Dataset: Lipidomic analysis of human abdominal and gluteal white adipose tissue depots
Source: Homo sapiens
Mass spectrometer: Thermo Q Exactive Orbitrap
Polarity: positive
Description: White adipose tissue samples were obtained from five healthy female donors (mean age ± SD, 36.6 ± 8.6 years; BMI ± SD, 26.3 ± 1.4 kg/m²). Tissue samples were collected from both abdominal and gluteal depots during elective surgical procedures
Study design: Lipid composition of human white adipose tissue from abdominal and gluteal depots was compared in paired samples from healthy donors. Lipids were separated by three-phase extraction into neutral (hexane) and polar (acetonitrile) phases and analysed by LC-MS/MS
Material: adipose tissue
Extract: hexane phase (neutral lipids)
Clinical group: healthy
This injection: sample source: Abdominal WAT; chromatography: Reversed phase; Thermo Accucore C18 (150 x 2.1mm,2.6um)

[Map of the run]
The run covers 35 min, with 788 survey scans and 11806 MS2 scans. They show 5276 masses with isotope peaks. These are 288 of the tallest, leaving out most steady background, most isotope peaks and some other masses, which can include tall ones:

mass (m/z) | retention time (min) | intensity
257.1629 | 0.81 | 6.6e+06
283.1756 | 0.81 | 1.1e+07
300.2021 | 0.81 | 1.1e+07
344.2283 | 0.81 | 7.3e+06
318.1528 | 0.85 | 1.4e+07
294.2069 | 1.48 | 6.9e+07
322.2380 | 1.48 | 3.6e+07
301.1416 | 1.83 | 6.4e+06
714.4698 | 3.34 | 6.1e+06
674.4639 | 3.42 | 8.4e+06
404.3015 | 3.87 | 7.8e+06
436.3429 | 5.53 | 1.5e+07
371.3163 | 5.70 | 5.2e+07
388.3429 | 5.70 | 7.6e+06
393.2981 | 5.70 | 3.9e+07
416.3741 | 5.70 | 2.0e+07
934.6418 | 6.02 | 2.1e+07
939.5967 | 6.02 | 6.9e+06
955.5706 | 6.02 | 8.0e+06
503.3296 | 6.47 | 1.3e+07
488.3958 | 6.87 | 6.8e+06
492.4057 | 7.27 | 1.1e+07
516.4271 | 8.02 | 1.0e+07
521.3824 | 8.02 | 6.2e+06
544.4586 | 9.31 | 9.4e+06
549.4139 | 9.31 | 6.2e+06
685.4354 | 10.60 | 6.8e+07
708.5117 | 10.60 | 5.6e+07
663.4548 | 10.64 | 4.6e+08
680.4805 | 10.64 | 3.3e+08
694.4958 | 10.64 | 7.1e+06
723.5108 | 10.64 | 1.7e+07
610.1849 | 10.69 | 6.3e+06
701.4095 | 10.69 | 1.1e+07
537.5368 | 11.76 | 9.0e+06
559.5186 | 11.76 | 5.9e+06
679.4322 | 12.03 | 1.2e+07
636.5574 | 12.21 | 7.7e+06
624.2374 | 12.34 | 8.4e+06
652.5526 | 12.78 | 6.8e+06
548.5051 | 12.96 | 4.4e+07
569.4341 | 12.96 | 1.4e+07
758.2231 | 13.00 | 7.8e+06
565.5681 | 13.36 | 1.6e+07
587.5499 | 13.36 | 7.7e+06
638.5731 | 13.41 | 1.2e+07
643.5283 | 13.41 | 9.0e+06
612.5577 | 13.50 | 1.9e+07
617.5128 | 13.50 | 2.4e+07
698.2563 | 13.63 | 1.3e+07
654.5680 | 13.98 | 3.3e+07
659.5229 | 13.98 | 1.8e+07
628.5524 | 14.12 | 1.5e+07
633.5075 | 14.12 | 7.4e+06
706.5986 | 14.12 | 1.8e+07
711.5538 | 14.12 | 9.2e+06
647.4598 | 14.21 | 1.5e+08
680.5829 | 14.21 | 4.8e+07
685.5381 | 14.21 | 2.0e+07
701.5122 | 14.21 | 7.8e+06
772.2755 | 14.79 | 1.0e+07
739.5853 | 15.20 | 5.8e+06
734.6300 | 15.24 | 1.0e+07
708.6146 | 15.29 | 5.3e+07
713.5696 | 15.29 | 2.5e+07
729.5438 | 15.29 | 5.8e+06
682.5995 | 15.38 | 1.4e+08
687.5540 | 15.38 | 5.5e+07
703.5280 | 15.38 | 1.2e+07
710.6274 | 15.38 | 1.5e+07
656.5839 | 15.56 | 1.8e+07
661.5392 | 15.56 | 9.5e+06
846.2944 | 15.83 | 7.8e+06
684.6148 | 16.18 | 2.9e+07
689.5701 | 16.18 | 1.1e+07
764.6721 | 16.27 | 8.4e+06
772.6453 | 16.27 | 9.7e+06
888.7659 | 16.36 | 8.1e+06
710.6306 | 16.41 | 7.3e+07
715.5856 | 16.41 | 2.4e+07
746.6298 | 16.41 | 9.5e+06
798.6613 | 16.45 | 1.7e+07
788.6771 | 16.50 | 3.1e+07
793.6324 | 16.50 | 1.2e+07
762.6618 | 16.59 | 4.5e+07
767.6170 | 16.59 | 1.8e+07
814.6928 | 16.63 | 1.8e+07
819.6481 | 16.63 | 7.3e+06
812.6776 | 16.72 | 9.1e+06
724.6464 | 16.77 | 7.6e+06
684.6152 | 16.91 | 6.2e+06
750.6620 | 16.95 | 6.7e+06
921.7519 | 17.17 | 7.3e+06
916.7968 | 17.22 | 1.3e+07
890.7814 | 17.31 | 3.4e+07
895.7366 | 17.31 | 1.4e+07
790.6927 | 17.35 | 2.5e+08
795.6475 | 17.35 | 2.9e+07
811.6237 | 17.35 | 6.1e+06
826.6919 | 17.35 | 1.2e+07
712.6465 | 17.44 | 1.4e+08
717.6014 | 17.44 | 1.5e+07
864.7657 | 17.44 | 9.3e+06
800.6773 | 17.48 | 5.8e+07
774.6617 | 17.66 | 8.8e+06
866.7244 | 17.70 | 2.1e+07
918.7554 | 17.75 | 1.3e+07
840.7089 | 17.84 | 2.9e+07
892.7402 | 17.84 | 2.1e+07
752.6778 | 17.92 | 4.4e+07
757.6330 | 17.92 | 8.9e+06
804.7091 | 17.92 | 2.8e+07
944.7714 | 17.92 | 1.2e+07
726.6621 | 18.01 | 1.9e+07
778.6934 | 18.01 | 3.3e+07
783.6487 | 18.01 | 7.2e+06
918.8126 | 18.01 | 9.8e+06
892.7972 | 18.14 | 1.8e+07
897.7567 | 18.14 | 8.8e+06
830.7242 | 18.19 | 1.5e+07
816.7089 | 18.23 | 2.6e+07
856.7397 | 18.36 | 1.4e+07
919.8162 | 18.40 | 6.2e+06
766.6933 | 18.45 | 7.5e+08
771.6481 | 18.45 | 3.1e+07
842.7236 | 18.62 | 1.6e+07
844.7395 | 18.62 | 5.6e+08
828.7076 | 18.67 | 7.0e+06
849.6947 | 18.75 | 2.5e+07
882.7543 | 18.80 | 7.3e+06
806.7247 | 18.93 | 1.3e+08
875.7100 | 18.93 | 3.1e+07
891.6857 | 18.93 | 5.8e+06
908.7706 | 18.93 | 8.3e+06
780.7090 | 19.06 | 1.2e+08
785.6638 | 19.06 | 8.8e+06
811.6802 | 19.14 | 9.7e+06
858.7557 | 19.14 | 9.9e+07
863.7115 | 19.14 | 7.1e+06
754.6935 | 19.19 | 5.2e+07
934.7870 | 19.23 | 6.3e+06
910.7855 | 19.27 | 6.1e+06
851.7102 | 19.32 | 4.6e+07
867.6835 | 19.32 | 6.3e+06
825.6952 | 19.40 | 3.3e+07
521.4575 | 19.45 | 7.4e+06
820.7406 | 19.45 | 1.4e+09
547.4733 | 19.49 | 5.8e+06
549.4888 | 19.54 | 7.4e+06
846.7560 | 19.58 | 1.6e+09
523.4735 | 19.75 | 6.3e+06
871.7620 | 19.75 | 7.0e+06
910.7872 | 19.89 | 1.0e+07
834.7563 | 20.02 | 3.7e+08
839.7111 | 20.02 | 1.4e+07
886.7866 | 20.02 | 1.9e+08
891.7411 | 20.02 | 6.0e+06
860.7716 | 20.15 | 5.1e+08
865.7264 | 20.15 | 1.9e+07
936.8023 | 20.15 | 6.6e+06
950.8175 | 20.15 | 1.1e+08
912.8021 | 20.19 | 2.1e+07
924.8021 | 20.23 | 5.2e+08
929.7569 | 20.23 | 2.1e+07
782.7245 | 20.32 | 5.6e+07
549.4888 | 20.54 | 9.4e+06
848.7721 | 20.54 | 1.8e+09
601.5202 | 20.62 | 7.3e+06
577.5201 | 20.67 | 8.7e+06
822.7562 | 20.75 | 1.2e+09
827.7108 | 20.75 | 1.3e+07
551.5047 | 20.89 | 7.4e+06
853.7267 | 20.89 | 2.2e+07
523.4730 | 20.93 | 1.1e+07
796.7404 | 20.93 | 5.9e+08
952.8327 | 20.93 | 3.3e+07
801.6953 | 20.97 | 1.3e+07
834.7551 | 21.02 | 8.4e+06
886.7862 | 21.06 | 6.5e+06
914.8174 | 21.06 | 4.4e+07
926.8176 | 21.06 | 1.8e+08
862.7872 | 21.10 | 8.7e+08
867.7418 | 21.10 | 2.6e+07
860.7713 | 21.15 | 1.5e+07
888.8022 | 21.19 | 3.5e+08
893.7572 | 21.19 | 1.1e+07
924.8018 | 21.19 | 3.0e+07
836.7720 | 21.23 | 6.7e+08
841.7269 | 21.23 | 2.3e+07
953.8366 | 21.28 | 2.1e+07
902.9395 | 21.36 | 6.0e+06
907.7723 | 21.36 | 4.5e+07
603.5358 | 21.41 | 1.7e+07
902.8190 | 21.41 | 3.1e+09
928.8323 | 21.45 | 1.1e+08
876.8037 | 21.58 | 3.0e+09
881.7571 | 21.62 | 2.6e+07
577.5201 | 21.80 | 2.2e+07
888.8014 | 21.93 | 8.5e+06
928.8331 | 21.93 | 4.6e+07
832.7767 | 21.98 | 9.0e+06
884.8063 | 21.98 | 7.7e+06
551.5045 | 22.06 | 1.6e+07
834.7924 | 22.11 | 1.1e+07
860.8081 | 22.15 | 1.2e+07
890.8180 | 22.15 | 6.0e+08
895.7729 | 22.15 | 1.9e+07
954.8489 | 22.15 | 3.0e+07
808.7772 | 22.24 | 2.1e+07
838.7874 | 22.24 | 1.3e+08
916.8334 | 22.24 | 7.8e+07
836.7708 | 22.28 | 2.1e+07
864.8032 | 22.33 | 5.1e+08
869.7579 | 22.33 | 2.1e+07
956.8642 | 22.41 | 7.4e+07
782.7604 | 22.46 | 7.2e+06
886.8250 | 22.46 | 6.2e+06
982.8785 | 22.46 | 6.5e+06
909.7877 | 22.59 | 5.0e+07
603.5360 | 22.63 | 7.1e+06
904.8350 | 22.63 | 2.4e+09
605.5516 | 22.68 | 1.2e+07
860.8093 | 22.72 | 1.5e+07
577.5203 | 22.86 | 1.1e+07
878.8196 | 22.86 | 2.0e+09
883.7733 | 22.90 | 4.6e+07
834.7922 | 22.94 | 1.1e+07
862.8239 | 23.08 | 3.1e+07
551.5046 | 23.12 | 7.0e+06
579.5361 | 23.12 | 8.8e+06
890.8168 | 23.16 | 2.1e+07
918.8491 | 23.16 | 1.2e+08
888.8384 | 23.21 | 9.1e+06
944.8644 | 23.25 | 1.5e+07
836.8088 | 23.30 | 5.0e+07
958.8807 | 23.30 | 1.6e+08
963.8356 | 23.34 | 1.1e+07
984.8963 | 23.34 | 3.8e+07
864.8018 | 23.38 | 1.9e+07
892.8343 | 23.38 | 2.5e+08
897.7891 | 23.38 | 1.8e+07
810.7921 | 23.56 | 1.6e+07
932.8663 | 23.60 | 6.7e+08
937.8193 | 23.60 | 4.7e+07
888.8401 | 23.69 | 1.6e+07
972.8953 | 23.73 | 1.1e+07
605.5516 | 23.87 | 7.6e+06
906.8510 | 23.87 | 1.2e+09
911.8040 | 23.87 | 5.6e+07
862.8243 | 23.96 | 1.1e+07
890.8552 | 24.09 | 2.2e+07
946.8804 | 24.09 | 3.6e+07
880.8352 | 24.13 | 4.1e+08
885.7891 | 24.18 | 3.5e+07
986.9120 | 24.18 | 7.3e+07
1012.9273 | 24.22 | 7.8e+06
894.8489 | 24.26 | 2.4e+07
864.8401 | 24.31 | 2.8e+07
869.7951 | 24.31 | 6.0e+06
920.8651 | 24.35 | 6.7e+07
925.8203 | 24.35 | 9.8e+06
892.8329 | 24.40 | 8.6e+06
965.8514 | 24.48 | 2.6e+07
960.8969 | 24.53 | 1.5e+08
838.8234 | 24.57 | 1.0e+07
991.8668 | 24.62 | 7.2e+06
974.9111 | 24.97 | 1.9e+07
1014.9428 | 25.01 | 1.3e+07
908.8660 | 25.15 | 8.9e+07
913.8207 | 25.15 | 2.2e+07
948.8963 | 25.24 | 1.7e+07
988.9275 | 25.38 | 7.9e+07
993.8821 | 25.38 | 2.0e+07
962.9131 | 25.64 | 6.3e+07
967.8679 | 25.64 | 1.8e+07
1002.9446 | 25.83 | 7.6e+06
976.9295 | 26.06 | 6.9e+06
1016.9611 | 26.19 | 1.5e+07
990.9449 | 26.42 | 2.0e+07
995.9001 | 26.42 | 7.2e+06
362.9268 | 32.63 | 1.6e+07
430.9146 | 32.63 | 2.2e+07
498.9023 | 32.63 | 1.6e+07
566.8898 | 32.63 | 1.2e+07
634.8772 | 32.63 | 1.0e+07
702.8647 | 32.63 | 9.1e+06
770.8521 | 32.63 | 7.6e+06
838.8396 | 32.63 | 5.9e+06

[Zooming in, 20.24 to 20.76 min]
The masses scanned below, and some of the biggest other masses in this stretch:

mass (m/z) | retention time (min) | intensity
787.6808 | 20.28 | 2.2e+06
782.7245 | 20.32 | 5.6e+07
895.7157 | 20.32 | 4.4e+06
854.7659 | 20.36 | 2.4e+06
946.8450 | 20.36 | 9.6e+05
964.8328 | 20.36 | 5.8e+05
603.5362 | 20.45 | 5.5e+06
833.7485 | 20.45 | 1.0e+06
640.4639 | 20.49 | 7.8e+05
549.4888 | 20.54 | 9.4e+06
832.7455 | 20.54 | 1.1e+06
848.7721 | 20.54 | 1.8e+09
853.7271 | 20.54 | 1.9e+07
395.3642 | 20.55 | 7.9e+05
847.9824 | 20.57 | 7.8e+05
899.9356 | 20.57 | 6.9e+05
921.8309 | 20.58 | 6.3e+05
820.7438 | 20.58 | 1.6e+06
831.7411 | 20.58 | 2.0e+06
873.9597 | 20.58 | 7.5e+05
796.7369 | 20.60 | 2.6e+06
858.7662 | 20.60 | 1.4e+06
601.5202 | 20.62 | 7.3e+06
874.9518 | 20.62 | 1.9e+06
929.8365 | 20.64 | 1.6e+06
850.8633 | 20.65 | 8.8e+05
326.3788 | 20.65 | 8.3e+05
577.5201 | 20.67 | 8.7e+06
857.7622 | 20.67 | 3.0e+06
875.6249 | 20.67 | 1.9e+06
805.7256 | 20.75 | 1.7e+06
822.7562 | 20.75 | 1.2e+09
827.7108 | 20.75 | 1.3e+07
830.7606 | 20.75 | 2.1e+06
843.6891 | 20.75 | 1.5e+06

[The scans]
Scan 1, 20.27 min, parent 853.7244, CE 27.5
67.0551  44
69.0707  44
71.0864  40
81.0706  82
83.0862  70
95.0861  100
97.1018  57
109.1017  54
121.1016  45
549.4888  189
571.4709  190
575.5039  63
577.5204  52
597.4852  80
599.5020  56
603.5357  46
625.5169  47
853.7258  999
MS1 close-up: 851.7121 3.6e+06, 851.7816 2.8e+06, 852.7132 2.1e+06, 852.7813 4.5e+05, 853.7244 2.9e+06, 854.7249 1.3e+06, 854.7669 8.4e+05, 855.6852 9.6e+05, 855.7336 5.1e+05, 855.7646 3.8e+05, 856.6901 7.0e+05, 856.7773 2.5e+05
Ion C53H98NaO6+, likely [M+Na]+ of C53H98O6; structure open.
Fragment ions:
853.7258: C53H98NaO6+ (precursor)
599.5020: C37H68NaO4+
575.5039: C35H68NaO4+
571.4709: C35H64NaO4+
109.1017: C8H13+
97.1018: C7H13+
95.0861: C7H11+
83.0862: C6H11+
81.0706: C6H9+
71.0864: C5H11+
69.0707: C5H9+
67.0551: C5H7+

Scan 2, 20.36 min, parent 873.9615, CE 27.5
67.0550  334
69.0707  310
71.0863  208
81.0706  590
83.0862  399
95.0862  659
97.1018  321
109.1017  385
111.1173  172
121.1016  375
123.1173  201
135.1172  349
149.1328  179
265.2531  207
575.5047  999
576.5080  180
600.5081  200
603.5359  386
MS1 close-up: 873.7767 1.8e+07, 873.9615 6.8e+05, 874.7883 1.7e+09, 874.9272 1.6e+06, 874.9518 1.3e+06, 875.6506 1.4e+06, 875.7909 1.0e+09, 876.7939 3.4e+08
Low-mass fragments fit 149.1328 C11H17+, 111.1173 C8H15+, 109.1017 C8H13+, 97.1018 C7H13+, 95.0862 C7H11+, 83.0862 C6H11+, 81.0706 C6H9+, 71.0863 C5H11+, 69.0707 C5H9+, 67.0550 C5H7+. No confident formula. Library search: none. The spectrum may be mixed.

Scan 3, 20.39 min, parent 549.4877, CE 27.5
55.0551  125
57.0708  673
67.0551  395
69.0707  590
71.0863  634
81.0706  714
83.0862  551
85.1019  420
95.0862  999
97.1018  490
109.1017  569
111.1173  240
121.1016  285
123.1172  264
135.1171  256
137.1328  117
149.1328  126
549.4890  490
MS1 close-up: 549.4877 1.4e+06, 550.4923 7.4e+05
Comes out with scan 1, whose fragments include this mass, so it may be a piece formed before the scan. Going by this scan only: Ion formula C35H65O4+; adduct and structure open.
Fragment ions:
549.4890: C35H65O4+ (precursor)
149.1328: C11H17+
137.1328: C10H17+
111.1173: C8H15+
109.1017: C8H13+
97.1018: C7H13+
95.0862: C7H11+
85.1019: C6H13+
83.0862: C6H11+
81.0706: C6H9+
71.0863: C5H11+
69.0707: C5H9+
67.0551: C5H7+
57.0708: C4H9+
55.0551: C4H7+

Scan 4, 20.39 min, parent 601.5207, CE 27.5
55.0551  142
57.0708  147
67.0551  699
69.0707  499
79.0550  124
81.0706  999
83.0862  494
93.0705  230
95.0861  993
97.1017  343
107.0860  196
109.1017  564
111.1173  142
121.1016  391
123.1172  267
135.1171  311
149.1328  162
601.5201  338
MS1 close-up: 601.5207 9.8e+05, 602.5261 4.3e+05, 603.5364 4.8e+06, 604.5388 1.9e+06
Ion formula C39H69O4+; adduct and structure open. Likely class: Glycerolipids.
Fragment ions:
601.5201: C39H69O4+ (precursor)
149.1328: C11H17+
111.1173: C8H15+
109.1017: C8H13+
107.0860: C8H11+
97.1017: C7H13+
95.0861: C7H11+
93.0705: C7H9+
83.0862: C6H11+
81.0706: C6H9+
79.0550: C6H7+
69.0707: C5H9+
67.0551: C5H7+
57.0708: C4H9+
55.0551: C4H7+

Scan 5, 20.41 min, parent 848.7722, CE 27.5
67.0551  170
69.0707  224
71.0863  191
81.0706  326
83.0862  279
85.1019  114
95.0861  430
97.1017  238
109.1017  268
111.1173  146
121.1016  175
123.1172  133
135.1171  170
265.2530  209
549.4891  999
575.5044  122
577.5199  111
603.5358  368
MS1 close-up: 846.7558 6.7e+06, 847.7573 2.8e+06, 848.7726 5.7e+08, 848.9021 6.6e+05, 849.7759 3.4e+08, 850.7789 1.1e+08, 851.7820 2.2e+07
Comes out with scan 1, and the two masses fit one molecule, C53H98O6, as [M+Na]+ there and [M+NH4]+ here. [M+NH4]+ of TG 50:2, C53H98O6 (rule-based lipid annotation).
Fragment ions:
603.5358: C39H71O4+
577.5199: C37H69O4+
575.5044: C37H67O4+
549.4891: C35H65O4+
265.2530: C18H33O+
111.1173: C8H15+
109.1017: C8H13+
97.1017: C7H13+
95.0861: C7H11+
85.1019: C6H13+
83.0862: C6H11+
81.0706: C6H9+
71.0863: C5H11+
69.0707: C5H9+
67.0551: C5H7+

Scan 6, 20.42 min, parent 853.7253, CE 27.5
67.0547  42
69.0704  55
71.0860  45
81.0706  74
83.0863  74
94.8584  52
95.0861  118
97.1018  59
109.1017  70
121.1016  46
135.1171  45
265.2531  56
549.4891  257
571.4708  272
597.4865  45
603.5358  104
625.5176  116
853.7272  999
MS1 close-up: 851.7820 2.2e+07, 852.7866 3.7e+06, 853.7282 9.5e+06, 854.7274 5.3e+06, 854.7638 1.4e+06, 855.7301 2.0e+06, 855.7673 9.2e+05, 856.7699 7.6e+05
Elutes with scan 5, and the two masses fit one molecule, C53H98O6, as [M+NH4]+ there and [M+Na]+ here. That would make the ion C53H98NaO6+.
Fragment ions:
853.7272: C53H98NaO6+ (precursor)
625.5176: C39H70NaO4+
597.4865: C37H66NaO4+
571.4708: C35H64NaO4+
265.2531: C18H33O+
109.1017: C8H13+
97.1018: C7H13+
95.0861: C7H11+
83.0863: C6H11+
81.0706: C6H9+
71.0860: C5H11+
69.0704: C5H9+
67.0547: C5H7+

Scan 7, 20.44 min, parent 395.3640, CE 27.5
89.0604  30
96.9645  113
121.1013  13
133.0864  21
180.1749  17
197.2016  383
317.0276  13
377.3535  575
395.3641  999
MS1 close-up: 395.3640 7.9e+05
Best ion formula, uncertain: C24H47N2O2+.
Fragment ions:
395.3641: C24H47N2O2+ (precursor)
377.3535: C24H45N2O+ (loss of H2O)
197.2016: C12H25N2+

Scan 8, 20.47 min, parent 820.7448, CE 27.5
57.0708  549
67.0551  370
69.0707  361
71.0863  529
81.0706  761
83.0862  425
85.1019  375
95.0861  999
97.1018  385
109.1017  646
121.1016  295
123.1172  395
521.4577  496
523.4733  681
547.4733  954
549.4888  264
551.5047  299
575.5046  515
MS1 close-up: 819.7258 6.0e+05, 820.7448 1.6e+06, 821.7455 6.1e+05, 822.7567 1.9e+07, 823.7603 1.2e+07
Ion C51H98NO6+, likely [M+NH4]+ of C51H94O6; structure open.
Fragment ions:
575.5046: C37H67O4+
551.5047: C35H67O4+
549.4888: C35H65O4+
547.4733: C35H63O4+
523.4733: C33H63O4+
521.4577: C33H61O4+
109.1017: C8H13+
97.1018: C7H13+
95.0861: C7H11+
85.1019: C6H13+
83.0862: C6H11+
81.0706: C6H9+
71.0863: C5H11+
69.0707: C5H9+
67.0551: C5H7+
57.0708: C4H9+

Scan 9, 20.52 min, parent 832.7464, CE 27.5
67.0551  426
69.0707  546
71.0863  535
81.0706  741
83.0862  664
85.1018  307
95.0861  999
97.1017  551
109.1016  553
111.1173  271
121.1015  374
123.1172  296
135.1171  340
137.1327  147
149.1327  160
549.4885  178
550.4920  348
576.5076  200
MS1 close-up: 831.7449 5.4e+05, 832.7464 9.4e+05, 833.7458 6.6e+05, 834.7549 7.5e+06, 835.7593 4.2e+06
Best ion formula, uncertain: C53H99O6+.

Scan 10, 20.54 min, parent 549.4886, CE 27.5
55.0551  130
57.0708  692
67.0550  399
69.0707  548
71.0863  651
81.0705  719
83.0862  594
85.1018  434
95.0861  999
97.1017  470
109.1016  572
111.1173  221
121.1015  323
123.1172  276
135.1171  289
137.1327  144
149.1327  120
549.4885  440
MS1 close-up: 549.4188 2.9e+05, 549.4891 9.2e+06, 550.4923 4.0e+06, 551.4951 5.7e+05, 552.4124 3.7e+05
Appears at about the same time as scan 5, which has this ion among its fragments, so it may be a piece broken off in the ion source. Going by this scan only: Ion formula C35H65O4+; adduct and structure open.
Fragment ions:
549.4885: C35H65O4+ (precursor)
149.1327: C11H17+
137.1327: C10H17+
111.1173: C8H15+
109.1016: C8H13+
97.1017: C7H13+
95.0861: C7H11+
85.1018: C6H13+
83.0862: C6H11+
81.0705: C6H9+
71.0863: C5H11+
69.0707: C5H9+
67.0550: C5H7+
57.0708: C4H9+
55.0551: C4H7+

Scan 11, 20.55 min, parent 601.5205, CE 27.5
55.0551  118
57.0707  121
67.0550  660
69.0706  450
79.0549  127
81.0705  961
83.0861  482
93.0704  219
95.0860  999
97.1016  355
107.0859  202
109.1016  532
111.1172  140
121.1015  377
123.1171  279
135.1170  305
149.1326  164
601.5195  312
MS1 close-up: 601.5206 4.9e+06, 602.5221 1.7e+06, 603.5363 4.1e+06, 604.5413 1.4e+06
Ion formula C39H69O4+; adduct and structure open. Likely class: Glycerolipids.
Fragment ions:
601.5195: C39H69O4+ (precursor)
149.1326: C11H17+
111.1172: C8H15+
109.1016: C8H13+
107.0859: C8H11+
97.1016: C7H13+
95.0860: C7H11+
93.0704: C7H9+
83.0861: C6H11+
81.0705: C6H9+
79.0549: C6H7+
69.0706: C5H9+
67.0550: C5H7+
57.0707: C4H9+
55.0551: C4H7+

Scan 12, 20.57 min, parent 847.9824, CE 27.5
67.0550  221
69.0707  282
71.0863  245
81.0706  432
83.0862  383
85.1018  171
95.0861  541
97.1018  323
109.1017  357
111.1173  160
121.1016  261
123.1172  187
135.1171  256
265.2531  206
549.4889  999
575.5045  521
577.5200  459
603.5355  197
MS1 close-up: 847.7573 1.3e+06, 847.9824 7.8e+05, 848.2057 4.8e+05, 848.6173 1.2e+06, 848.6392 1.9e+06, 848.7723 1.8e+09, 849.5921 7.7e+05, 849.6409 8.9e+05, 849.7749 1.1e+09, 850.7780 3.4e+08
Low-mass fragments fit 111.1173 C8H15+, 109.1017 C8H13+, 97.1018 C7H13+, 95.0861 C7H11+, 85.1018 C6H13+, 83.0862 C6H11+, 81.0706 C6H9+, 71.0863 C5H11+, 69.0707 C5H9+, 67.0550 C5H7+. No confident formula. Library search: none. The spectrum may be mixed.

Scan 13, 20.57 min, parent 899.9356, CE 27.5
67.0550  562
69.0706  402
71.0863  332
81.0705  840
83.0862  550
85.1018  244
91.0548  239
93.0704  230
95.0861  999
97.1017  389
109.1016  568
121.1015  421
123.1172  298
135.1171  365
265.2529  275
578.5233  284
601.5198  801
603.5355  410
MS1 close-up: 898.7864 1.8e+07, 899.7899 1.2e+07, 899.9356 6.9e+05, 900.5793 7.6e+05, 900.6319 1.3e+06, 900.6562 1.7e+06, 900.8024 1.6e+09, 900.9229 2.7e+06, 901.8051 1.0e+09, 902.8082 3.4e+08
Low-mass fragments fit 109.1016 C8H13+, 97.1017 C7H13+, 95.0861 C7H11+, 93.0704 C7H9+, 91.0548 C7H7+, 85.1018 C6H13+, 83.0862 C6H11+, 81.0705 C6H9+, 71.0863 C5H11+, 69.0706 C5H9+, 67.0550 C5H7+. Possible markers: 91.0548 (benzyl or tropylium). No confident formula. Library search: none. The spectrum may be mixed.

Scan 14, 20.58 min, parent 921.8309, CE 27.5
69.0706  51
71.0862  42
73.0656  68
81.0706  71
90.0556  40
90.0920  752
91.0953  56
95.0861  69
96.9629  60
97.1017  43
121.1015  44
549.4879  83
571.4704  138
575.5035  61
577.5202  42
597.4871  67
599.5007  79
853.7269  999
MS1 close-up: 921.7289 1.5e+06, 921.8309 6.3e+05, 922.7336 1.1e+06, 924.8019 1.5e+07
Low-mass fragments fit 95.0861 C7H11+, 90.0920 C4H12NO+, 81.0706 C6H9+, 73.0656 C4H9O+, 69.0706 C5H9+. No confident formula. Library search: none. The spectrum may be mixed.

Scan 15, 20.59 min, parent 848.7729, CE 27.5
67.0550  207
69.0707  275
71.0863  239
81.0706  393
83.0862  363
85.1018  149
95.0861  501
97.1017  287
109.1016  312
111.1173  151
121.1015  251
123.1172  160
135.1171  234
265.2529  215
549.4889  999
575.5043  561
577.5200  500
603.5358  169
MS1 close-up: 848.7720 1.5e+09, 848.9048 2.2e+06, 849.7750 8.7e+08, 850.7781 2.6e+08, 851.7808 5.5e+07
This mass peaks at the same time as that of scan 1, and the two masses fit one molecule, C53H98O6, as [M+Na]+ there and [M+NH4]+ here. triacylglycerol; TG 50:2; C53H98O6; [M+NH4]+.
Fragment ions:
603.5358: C39H71O4+
577.5200: C37H69O4+
575.5043: C37H67O4+
549.4889: C35H65O4+
265.2529: C18H33O+
111.1173: C8H15+
109.1016: C8H13+
97.1017: C7H13+
95.0861: C7H11+
85.1018: C6H13+
83.0862: C6H11+
81.0706: C6H9+
71.0863: C5H11+
69.0707: C5H9+
67.0550: C5H7+

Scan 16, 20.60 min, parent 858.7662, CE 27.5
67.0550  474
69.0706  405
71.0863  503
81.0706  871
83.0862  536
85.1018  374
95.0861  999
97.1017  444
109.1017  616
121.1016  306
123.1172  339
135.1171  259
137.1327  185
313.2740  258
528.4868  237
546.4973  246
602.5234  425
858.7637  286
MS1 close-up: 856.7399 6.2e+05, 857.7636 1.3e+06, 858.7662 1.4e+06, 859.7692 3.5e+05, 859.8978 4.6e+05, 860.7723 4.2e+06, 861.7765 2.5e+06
Best ion formula, uncertain: C55H101O6+.

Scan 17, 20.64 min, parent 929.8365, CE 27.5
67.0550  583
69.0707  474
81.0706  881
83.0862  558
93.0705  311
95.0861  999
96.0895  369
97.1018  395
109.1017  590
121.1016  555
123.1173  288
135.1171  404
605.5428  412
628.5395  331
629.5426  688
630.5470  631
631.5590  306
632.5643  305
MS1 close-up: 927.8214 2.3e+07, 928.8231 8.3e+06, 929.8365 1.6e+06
Best ion formula, uncertain: C59H110NO6+. What was isolated is the M+1 isotope of that ion.

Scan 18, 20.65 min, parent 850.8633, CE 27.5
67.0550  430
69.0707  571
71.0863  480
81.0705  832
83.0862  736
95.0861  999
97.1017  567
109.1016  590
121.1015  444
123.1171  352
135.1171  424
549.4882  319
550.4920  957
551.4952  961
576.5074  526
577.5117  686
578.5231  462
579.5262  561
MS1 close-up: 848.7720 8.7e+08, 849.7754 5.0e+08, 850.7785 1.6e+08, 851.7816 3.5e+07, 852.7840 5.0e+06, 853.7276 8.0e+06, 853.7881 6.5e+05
Low-mass fragments fit 109.1016 C8H13+, 97.1017 C7H13+, 95.0861 C7H11+, 83.0862 C6H11+, 81.0705 C6H9+, 71.0863 C5H11+, 69.0707 C5H9+, 67.0550 C5H7+. No confident formula. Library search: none. The spectrum may be mixed.

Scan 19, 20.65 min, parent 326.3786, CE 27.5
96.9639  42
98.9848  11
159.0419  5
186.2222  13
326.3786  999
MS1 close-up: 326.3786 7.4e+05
Best ion formula, uncertain: C22H48N+.

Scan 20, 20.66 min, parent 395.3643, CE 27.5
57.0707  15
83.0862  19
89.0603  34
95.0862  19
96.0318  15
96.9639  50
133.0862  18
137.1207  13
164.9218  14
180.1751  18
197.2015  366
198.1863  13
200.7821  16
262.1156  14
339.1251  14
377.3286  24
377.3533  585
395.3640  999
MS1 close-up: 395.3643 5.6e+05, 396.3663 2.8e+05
Best ion formula, uncertain: C24H47N2O2+.
Fragment ions:
395.3640: C24H47N2O2+ (precursor)
377.3533: C24H45N2O+ (loss of H2O)
197.2015: C12H25N2+

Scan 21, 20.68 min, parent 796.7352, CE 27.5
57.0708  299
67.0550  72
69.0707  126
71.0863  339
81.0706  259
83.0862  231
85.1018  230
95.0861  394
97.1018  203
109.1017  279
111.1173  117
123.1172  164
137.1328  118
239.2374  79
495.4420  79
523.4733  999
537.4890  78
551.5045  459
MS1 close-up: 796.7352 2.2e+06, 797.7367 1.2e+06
Low-mass fragments fit 137.1328 C10H17+, 111.1173 C8H15+, 109.1017 C8H13+, 97.1018 C7H13+, 95.0861 C7H11+, 85.1018 C6H13+, 83.0862 C6H11+, 81.0706 C6H9+, 71.0863 C5H11+, 69.0707 C5H9+, 67.0550 C5H7+, 57.0708 C4H9+. No confident formula. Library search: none.

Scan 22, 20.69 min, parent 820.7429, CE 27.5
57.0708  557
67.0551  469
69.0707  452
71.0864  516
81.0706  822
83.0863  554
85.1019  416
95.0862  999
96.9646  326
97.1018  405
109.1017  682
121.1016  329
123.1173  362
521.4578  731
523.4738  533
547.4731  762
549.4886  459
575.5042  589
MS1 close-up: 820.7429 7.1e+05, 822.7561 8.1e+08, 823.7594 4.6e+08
triacylglycerol; TG 48:2; C51H94O6; [M+NH4]+.
Fragment ions:
575.5042: C37H67O4+
549.4886: C35H65O4+
547.4731: C35H63O4+
523.4738: C33H63O4+
521.4578: C33H61O4+
109.1017: C8H13+
97.1018: C7H13+
95.0862: C7H11+
85.1019: C6H13+
83.0863: C6H11+
81.0706: C6H9+
71.0864: C5H11+
69.0707: C5H9+
67.0551: C5H7+
57.0708: C4H9+

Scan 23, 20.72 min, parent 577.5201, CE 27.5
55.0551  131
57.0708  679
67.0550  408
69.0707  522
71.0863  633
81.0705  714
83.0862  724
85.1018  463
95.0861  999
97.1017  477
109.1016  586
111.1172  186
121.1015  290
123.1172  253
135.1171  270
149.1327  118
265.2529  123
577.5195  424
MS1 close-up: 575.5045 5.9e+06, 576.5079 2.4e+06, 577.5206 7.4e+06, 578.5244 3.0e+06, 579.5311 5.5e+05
Ion formula C37H69O4+; adduct and structure open.
Fragment ions:
577.5195: C37H69O4+ (precursor)
265.2529: C18H33O+
149.1327: C11H17+
111.1172: C8H15+
109.1016: C8H13+
97.1017: C7H13+
95.0861: C7H11+
85.1018: C6H13+
83.0862: C6H11+
81.0705: C6H9+
71.0863: C5H11+
69.0707: C5H9+
67.0550: C5H7+
57.0708: C4H9+
55.0551: C4H7+

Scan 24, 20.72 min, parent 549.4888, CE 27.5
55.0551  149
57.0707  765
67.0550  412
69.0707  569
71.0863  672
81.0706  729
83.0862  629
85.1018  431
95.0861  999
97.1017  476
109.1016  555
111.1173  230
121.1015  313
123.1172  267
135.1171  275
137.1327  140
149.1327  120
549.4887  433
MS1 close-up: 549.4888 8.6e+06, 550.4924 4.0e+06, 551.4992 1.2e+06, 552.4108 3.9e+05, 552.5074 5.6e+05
This mass peaks at the same time as that of scan 5, which has this ion among its fragments, so it may be a piece broken off in the ion source. Without that clue: Ion formula C35H65O4+; adduct and structure open. Likely class: Glycerolipids.
Fragment ions:
549.4887: C35H65O4+ (precursor)
149.1327: C11H17+
137.1327: C10H17+
111.1173: C8H15+
109.1016: C8H13+
97.1017: C7H13+
95.0861: C7H11+
85.1018: C6H13+
83.0862: C6H11+
81.0706: C6H9+
71.0863: C5H11+
69.0707: C5H9+
67.0550: C5H7+
57.0707: C4H9+
55.0551: C4H7+

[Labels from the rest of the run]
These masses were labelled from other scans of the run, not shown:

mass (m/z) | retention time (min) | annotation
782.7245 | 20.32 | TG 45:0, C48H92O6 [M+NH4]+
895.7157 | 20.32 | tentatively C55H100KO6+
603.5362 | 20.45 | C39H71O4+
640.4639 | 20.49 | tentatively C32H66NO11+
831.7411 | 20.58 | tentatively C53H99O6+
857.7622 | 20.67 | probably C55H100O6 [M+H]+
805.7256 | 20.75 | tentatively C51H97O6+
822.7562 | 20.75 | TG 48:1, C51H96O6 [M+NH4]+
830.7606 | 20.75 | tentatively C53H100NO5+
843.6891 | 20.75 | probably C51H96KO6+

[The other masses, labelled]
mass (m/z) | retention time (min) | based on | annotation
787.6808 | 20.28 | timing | probably [M+Na]+ of the molecule that gives 782.7245 (TG 45:0)
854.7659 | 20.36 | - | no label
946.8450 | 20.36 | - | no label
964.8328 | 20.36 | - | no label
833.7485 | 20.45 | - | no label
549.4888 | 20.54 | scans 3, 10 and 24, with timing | C35H65O4+, probably an in-source fragment of the molecule that gives 848.7721 (TG 50:2)
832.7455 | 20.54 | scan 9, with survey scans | probably an isotope peak of 831.7411
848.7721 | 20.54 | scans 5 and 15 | TG 50:2, C53H98O6 [M+NH4]+
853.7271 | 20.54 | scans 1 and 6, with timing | probably [M+Na]+ of the molecule that gives 848.7721 (TG 50:2)
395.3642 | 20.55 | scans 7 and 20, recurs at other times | tentatively C24H47N2O2+ (perhaps background, or a peak's tail)
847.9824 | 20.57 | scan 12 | no label
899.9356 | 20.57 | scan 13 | no label
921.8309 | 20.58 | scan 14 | no label
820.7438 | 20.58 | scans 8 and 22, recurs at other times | TG 48:2, C51H94O6 [M+NH4]+ (perhaps background, or a peak's tail)
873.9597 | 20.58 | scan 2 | no label
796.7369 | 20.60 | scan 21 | no label
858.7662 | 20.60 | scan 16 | perhaps an isotope peak of C55H101O6+
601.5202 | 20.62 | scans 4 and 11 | C39H69O4+
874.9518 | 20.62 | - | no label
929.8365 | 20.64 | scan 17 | perhaps an isotope peak of C59H110NO6+
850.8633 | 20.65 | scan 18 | no label
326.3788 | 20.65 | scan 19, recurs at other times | tentatively C22H48N+ (perhaps background, or a peak's tail)
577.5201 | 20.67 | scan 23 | C37H69O4+
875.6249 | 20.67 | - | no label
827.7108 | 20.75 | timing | probably [M+Na]+ of the molecule that gives 822.7562 (TG 48:1)

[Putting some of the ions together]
- At 20.32 min, 2 masses probably come from one molecule, TG 45:0 (C48H92O6): 782.7245 [M+NH4]+ and 787.6808 [M+Na]+.
- At 20.54 min, 3 masses probably come from one molecule, TG 50:2 (C53H98O6): 848.7721 [M+NH4]+, 853.7271 [M+Na]+ and 549.4888 fragment.
- At 20.75 min, 2 masses probably come from one molecule, TG 48:1 (C51H96O6): 822.7562 [M+NH4]+ and 827.7108 [M+Na]+.